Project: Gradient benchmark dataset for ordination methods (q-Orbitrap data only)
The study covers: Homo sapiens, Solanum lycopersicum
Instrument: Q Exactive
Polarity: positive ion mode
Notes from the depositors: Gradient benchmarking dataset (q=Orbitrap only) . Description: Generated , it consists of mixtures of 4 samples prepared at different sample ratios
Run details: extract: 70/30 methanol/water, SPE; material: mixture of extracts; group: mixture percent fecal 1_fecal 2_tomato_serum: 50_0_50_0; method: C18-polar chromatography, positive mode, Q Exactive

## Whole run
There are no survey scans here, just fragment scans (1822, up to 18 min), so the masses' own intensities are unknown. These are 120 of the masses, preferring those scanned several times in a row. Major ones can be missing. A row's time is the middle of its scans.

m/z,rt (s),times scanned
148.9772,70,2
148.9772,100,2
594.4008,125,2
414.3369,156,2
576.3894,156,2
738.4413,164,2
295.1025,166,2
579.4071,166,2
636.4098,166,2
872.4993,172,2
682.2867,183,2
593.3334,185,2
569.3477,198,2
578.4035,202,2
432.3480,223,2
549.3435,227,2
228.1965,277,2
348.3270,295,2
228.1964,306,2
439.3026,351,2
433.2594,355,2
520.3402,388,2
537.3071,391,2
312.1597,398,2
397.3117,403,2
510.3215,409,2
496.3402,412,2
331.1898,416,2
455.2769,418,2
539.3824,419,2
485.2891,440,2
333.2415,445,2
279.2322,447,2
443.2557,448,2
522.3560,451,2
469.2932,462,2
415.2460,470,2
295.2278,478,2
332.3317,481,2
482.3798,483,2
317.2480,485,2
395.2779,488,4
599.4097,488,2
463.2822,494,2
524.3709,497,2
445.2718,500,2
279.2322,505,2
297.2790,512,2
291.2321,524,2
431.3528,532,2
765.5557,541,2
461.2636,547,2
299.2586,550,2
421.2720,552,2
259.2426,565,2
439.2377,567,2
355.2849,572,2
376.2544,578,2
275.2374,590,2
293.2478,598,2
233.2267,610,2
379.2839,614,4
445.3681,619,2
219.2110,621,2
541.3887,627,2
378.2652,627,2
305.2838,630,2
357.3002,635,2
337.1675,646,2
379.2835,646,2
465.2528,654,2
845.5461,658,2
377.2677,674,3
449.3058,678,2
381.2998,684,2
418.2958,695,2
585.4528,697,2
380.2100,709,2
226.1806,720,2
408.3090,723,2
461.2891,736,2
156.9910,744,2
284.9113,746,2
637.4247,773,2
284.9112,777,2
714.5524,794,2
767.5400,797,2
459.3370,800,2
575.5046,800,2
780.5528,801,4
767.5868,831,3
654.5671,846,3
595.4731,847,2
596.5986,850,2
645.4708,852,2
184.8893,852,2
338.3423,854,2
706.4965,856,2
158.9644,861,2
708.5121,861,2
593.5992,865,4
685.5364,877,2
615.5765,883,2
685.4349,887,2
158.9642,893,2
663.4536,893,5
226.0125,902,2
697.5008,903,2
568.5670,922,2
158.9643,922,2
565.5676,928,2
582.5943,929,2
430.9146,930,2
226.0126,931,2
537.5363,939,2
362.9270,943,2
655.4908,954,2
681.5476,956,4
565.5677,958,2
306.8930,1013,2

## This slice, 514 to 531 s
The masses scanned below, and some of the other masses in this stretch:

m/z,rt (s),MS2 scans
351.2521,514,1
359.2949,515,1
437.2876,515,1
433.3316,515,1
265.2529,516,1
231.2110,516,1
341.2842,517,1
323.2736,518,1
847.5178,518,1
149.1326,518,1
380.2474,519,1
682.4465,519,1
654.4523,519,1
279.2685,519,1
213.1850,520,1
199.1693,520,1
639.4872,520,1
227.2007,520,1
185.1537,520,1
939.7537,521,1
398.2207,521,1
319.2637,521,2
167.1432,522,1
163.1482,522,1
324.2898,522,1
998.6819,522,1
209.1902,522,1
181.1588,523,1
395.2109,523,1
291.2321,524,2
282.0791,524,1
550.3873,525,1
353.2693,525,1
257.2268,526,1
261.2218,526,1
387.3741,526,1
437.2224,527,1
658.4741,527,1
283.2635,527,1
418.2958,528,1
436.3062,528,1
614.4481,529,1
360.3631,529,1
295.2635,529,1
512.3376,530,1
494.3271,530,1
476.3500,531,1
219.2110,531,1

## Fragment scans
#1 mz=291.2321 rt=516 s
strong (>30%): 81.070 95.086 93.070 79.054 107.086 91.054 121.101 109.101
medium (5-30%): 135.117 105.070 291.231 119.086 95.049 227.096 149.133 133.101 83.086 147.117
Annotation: The ion is C19H31O2+. (p = 1.00)

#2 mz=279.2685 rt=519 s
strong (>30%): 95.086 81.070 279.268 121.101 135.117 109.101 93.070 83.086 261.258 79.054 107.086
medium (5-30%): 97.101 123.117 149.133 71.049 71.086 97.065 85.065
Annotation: The ion is C19H35O+. (p = 1.00)

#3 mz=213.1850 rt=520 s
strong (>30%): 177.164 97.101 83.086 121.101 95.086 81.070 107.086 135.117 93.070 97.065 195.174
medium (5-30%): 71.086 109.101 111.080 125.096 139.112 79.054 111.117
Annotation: C13H24O2, [M+H]+: delta-Tridecalactone or an isomer (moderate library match). C(CCC)CCCCC1CCCC(=O)O1

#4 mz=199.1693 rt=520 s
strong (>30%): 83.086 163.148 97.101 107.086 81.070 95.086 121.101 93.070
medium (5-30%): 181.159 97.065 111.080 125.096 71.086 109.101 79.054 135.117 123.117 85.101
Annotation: [M+H]+ of C12H22O2: 5-Dodecanolide, CCCCCCCC1CCCC(=O)O1, or an isomer much like it. (p = 0.95).
Possible structures for C12H22O2 [M+H]+ (probability):
  5-Dodecanolide, CCCCCCCC1CCCC(=O)O1: 0.34
  gamma-Dodecalactone, CCCCCCCCC1CCC(=O)O1: 0.05
  7-Hexyloxepan-2-one, CCCCCCC1CCCCC(=O)O1: 0.05
  not listed: 0.56

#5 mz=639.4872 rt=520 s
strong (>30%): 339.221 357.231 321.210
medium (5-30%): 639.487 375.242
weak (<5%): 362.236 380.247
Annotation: Candidate ion formulas, none certain: C36H68N2O5P+ 0.10.

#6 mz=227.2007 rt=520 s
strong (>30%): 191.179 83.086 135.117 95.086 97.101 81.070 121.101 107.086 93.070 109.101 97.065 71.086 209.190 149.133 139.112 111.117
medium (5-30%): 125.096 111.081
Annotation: Likely formula C14H26O2 ([M+H]+, ion C14H27O2+). (p = 0.95).
Possible structures (probability):
  delta-Tetradecalactone, CCCCCCCCCC1CCCC(=O)O1 as [M+H]+: 0.13
  gamma-Tetradecalactone, CCCCCCCCCCC1CCC(=O)O1 as [M+H]+: 0.07
  hydroxytetradecanoate, CCCCCCCCCCCC(O)CC(=O)O as [M+H-H2O]+: 0.06
  not listed: 0.74

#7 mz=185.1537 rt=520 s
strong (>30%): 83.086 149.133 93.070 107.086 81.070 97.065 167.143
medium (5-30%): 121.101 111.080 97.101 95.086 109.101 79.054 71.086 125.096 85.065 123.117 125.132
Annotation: [M+H]+, C11H20O2, CCCCCCC1CCCC(=O)O1, delta-Undecalactone [level 2] The spectrum does not separate it from gamma-Undecalactone (CCCCCCCC1CCC(=O)O1).

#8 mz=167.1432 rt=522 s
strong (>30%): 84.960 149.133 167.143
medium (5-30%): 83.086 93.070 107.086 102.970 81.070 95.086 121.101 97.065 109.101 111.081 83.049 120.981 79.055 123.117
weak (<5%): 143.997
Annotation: Elutes with scan 7, and together they fit one molecule, C11H20O2, as [M+H]+ there and [M+H-H2O]+ here. So this ion is probably C11H19O+.

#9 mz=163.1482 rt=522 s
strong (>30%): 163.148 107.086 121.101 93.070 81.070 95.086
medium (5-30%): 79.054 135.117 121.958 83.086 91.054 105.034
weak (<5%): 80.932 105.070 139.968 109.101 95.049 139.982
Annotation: Appears at about the same time as scan 4, and the two masses fit one molecule, C12H22O2, as [M+H]+ there and [M+H-2H2O]+ here. That would make the ion C12H19+.

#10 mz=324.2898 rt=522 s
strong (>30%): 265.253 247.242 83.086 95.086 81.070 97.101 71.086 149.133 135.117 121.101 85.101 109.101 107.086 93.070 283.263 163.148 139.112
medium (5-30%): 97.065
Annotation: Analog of FA 18:1 amide; mass difference +42.0106, +C2H2O. (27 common, 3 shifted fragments) Ion C20H38NO2+, neutral C20H37NO2. The link is tentative.

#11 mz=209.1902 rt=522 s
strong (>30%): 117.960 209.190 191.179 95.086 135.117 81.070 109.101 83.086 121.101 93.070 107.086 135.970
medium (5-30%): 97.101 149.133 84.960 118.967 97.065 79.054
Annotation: Appears at about the same time as scan 6, and together they fit one molecule, C14H26O2, as [M+H]+ there and [M+H-H2O]+ here. The ion is then C14H25O+.

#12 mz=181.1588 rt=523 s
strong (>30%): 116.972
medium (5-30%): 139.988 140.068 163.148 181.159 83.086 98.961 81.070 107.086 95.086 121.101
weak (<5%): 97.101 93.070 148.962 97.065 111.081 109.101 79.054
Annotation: Neutral losses: H2O to 163.148. The ion is C12H21O+. Much of the strong signal is not assigned to this ion.

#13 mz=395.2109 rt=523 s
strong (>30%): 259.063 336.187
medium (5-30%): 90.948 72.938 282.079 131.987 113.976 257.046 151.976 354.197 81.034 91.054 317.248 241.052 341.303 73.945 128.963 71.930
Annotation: Small ions: 91.054 C7H7+, 81.034 C5H5O+.

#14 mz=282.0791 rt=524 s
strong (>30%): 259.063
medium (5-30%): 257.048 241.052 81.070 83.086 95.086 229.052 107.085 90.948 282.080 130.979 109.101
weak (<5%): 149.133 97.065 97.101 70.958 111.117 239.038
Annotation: Small ions: 109.101 C8H13+, 107.085 C8H11+, 95.086 C7H11+, 83.086 C6H11+, 81.070 C6H9+.

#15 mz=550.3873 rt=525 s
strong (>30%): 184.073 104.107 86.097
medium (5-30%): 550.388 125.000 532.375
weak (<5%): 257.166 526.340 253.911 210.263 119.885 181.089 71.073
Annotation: lysophosphatidylcholine; LPC 20:1; C28H56NO7P; [M+H]+. The chain is known only by its carbons and double bonds.

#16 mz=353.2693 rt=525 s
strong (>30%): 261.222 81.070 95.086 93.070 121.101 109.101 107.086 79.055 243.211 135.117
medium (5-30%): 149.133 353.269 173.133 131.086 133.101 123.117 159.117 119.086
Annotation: Lipid MG 18:3 (C21H36O4, [M+H]+); chains and positions are not fixed. (p = 0.93)

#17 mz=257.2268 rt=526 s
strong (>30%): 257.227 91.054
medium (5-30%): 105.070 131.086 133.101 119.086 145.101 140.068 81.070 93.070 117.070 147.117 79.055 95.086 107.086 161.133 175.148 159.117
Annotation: The ion is C19H29+. (p = 1.00)

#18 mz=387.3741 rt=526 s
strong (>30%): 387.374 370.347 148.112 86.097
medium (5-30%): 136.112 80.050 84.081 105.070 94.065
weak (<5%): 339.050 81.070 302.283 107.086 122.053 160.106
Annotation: The ion is C26H47N2+. (p = 0.95)

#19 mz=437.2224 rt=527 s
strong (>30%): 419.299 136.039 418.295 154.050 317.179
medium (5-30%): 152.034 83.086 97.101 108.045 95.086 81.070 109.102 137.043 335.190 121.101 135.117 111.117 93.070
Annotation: Small ions: 154.050 C7H8NO3+, 108.045 C6H6NO+, 97.101 C7H13+, 95.086 C7H11+, 83.086 C6H11+.

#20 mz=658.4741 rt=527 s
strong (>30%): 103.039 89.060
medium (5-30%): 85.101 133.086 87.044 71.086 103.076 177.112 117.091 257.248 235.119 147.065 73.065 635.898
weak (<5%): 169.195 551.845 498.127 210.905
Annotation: [M+NH4]+ of C32H64O12; a weak lead is CCCCCCCCCCCCOCCOCCOCCOCCOCCOCCOCCOCCOCCOCC(=O)O or something close to it. (p = 0.51). Likely class: Carboxylic acids and derivatives.
Possible structures for C32H64O12 [M+NH4]+ (probability):
  CCCCCCCCCCCCOCCOCCOCCOCCOCCOCCOCCOCCOCCOCC(=O)O: 0.35
  not listed: 0.65

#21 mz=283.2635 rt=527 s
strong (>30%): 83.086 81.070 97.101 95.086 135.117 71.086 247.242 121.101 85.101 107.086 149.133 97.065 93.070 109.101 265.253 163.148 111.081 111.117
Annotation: Tentative: FA 18:1 (C18H34O2, [M+H]+).

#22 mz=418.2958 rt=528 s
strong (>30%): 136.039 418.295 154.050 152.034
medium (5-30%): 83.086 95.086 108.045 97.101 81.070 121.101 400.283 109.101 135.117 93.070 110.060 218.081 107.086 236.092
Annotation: The ion is C25H40NO4+. (p = 1.00)

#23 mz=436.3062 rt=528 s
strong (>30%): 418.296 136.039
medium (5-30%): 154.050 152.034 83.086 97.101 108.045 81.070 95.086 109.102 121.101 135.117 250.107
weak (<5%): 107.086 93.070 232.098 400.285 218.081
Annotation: The ion is C25H42NO5+. (p = 1.00)

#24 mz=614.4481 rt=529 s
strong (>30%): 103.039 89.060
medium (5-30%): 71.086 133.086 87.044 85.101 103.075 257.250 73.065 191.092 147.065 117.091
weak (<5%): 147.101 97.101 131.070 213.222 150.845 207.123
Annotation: [M+NH4]+ of C30H60O11; a weak lead is CCCCCCCCCCCCOCCOCCOCCOCCOCCOCCOCCOCCOCC(=O)O or something close to it. (p = 0.50) Likely class: Carboxylic acids and derivatives.

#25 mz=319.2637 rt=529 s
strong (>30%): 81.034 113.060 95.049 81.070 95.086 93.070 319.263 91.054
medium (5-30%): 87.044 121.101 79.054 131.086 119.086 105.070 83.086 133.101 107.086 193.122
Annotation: The ion is C21H35O2+. (p = 1.00)

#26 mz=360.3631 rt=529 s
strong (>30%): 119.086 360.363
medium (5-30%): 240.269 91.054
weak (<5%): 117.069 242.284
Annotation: The ion is C25H46N+. (p = 1.00) Likely class: Benzene and substituted derivatives.

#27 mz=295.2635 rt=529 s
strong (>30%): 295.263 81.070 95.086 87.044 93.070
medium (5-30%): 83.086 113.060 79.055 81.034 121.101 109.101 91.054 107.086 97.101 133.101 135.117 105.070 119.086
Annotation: The ion is C19H35O2+. (p = 0.99)

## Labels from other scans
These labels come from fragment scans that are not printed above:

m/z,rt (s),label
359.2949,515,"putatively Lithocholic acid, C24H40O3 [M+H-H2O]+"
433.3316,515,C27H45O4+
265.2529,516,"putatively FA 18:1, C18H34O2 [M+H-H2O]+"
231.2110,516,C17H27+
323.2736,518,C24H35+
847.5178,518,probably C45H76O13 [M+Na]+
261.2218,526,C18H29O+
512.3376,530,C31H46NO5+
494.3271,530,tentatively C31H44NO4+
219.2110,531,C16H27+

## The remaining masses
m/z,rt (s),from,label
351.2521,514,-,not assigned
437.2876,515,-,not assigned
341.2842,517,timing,probably [M+H-2H2O]+ of the molecule that gives 359.2949 (putatively Lithocholic acid)
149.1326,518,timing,probably [M+H-2H2O]+ of the molecule that gives 185.1537 (putatively delta-Undecalactone or an isomer)
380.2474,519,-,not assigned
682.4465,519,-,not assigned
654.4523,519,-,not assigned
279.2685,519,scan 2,C19H35O+
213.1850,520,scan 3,"tentatively delta-Tridecalactone or an isomer, C13H24O2 [M+H]+"
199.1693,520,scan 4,"5-Dodecanolide or an isomer, C12H22O2 [M+H]+"
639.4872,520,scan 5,not assigned
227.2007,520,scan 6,probably C14H26O2 [M+H]+
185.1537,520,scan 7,"putatively delta-Undecalactone or an isomer, C11H20O2 [M+H]+"
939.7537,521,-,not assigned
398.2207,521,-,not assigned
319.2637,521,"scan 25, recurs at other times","C21H35O2+ (perhaps background, or a peak's tail)"
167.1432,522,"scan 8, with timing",probably [M+H-H2O]+ of the molecule that gives 185.1537 (putatively delta-Undecalactone or an isomer)
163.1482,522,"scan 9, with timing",probably [M+H-2H2O]+ of the molecule that gives 199.1693 (5-Dodecanolide or an isomer)
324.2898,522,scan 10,C20H38NO2+
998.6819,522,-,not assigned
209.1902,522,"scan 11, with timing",probably [M+H-H2O]+ of the molecule that gives 227.2007 (C14H26O2)
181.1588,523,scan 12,probably C12H21O+ (the spectrum may be mixed)
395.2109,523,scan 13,not assigned
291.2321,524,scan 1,C19H31O2+
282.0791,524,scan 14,not assigned
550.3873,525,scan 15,"LPC 20:1, C28H56NO7P [M+H]+"
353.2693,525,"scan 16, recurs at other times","MG 18:3, C21H36O4 [M+H]+ (perhaps background, or a peak's tail)"
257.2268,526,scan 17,C19H29+
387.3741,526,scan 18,C26H47N2+
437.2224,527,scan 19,not assigned
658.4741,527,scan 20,"tentatively CCCCCCCCCCCCOCCOCCOCCOCCOCCOCCOCCOCCOCCOCC(=O)O or an isomer, C32H64O12 [M+NH4]+, usually a lab contaminant"
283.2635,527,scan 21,"tentatively FA 18:1 or an isomer, C18H34O2 [M+H]+"
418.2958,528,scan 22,C25H40NO4+
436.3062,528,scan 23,C25H42NO5+
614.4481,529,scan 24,"tentatively CCCCCCCCCCCCOCCOCCOCCOCCOCCOCCOCCOCCOCC(=O)O or an isomer, C30H60O11 [M+NH4]+, usually a lab contaminant"
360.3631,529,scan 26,C25H46N+
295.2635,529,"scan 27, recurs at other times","C19H35O2+ (perhaps background, or a peak's tail)"
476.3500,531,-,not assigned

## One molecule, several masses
- At 515 s, 2 masses probably come from one molecule, putatively Lithocholic acid (C24H40O3): 359.2949 [M+H-H2O]+ and 341.2842 [M+H-2H2O]+.
- At 520 s, 2 masses probably come from one molecule, 5-Dodecanolide or an isomer (C12H22O2): 199.1693 [M+H]+ and 163.1482 [M+H-2H2O]+.
- At 520 s, 2 masses probably come from one molecule, C14H26O2: 227.2007 [M+H]+ and 209.1902 [M+H-H2O]+.
- At 520 s, 3 masses probably come from one molecule, putatively delta-Undecalactone or an isomer (C11H20O2): 185.1537 [M+H]+, 167.1432 [M+H-H2O]+ and 149.1326 [M+H-2H2O]+.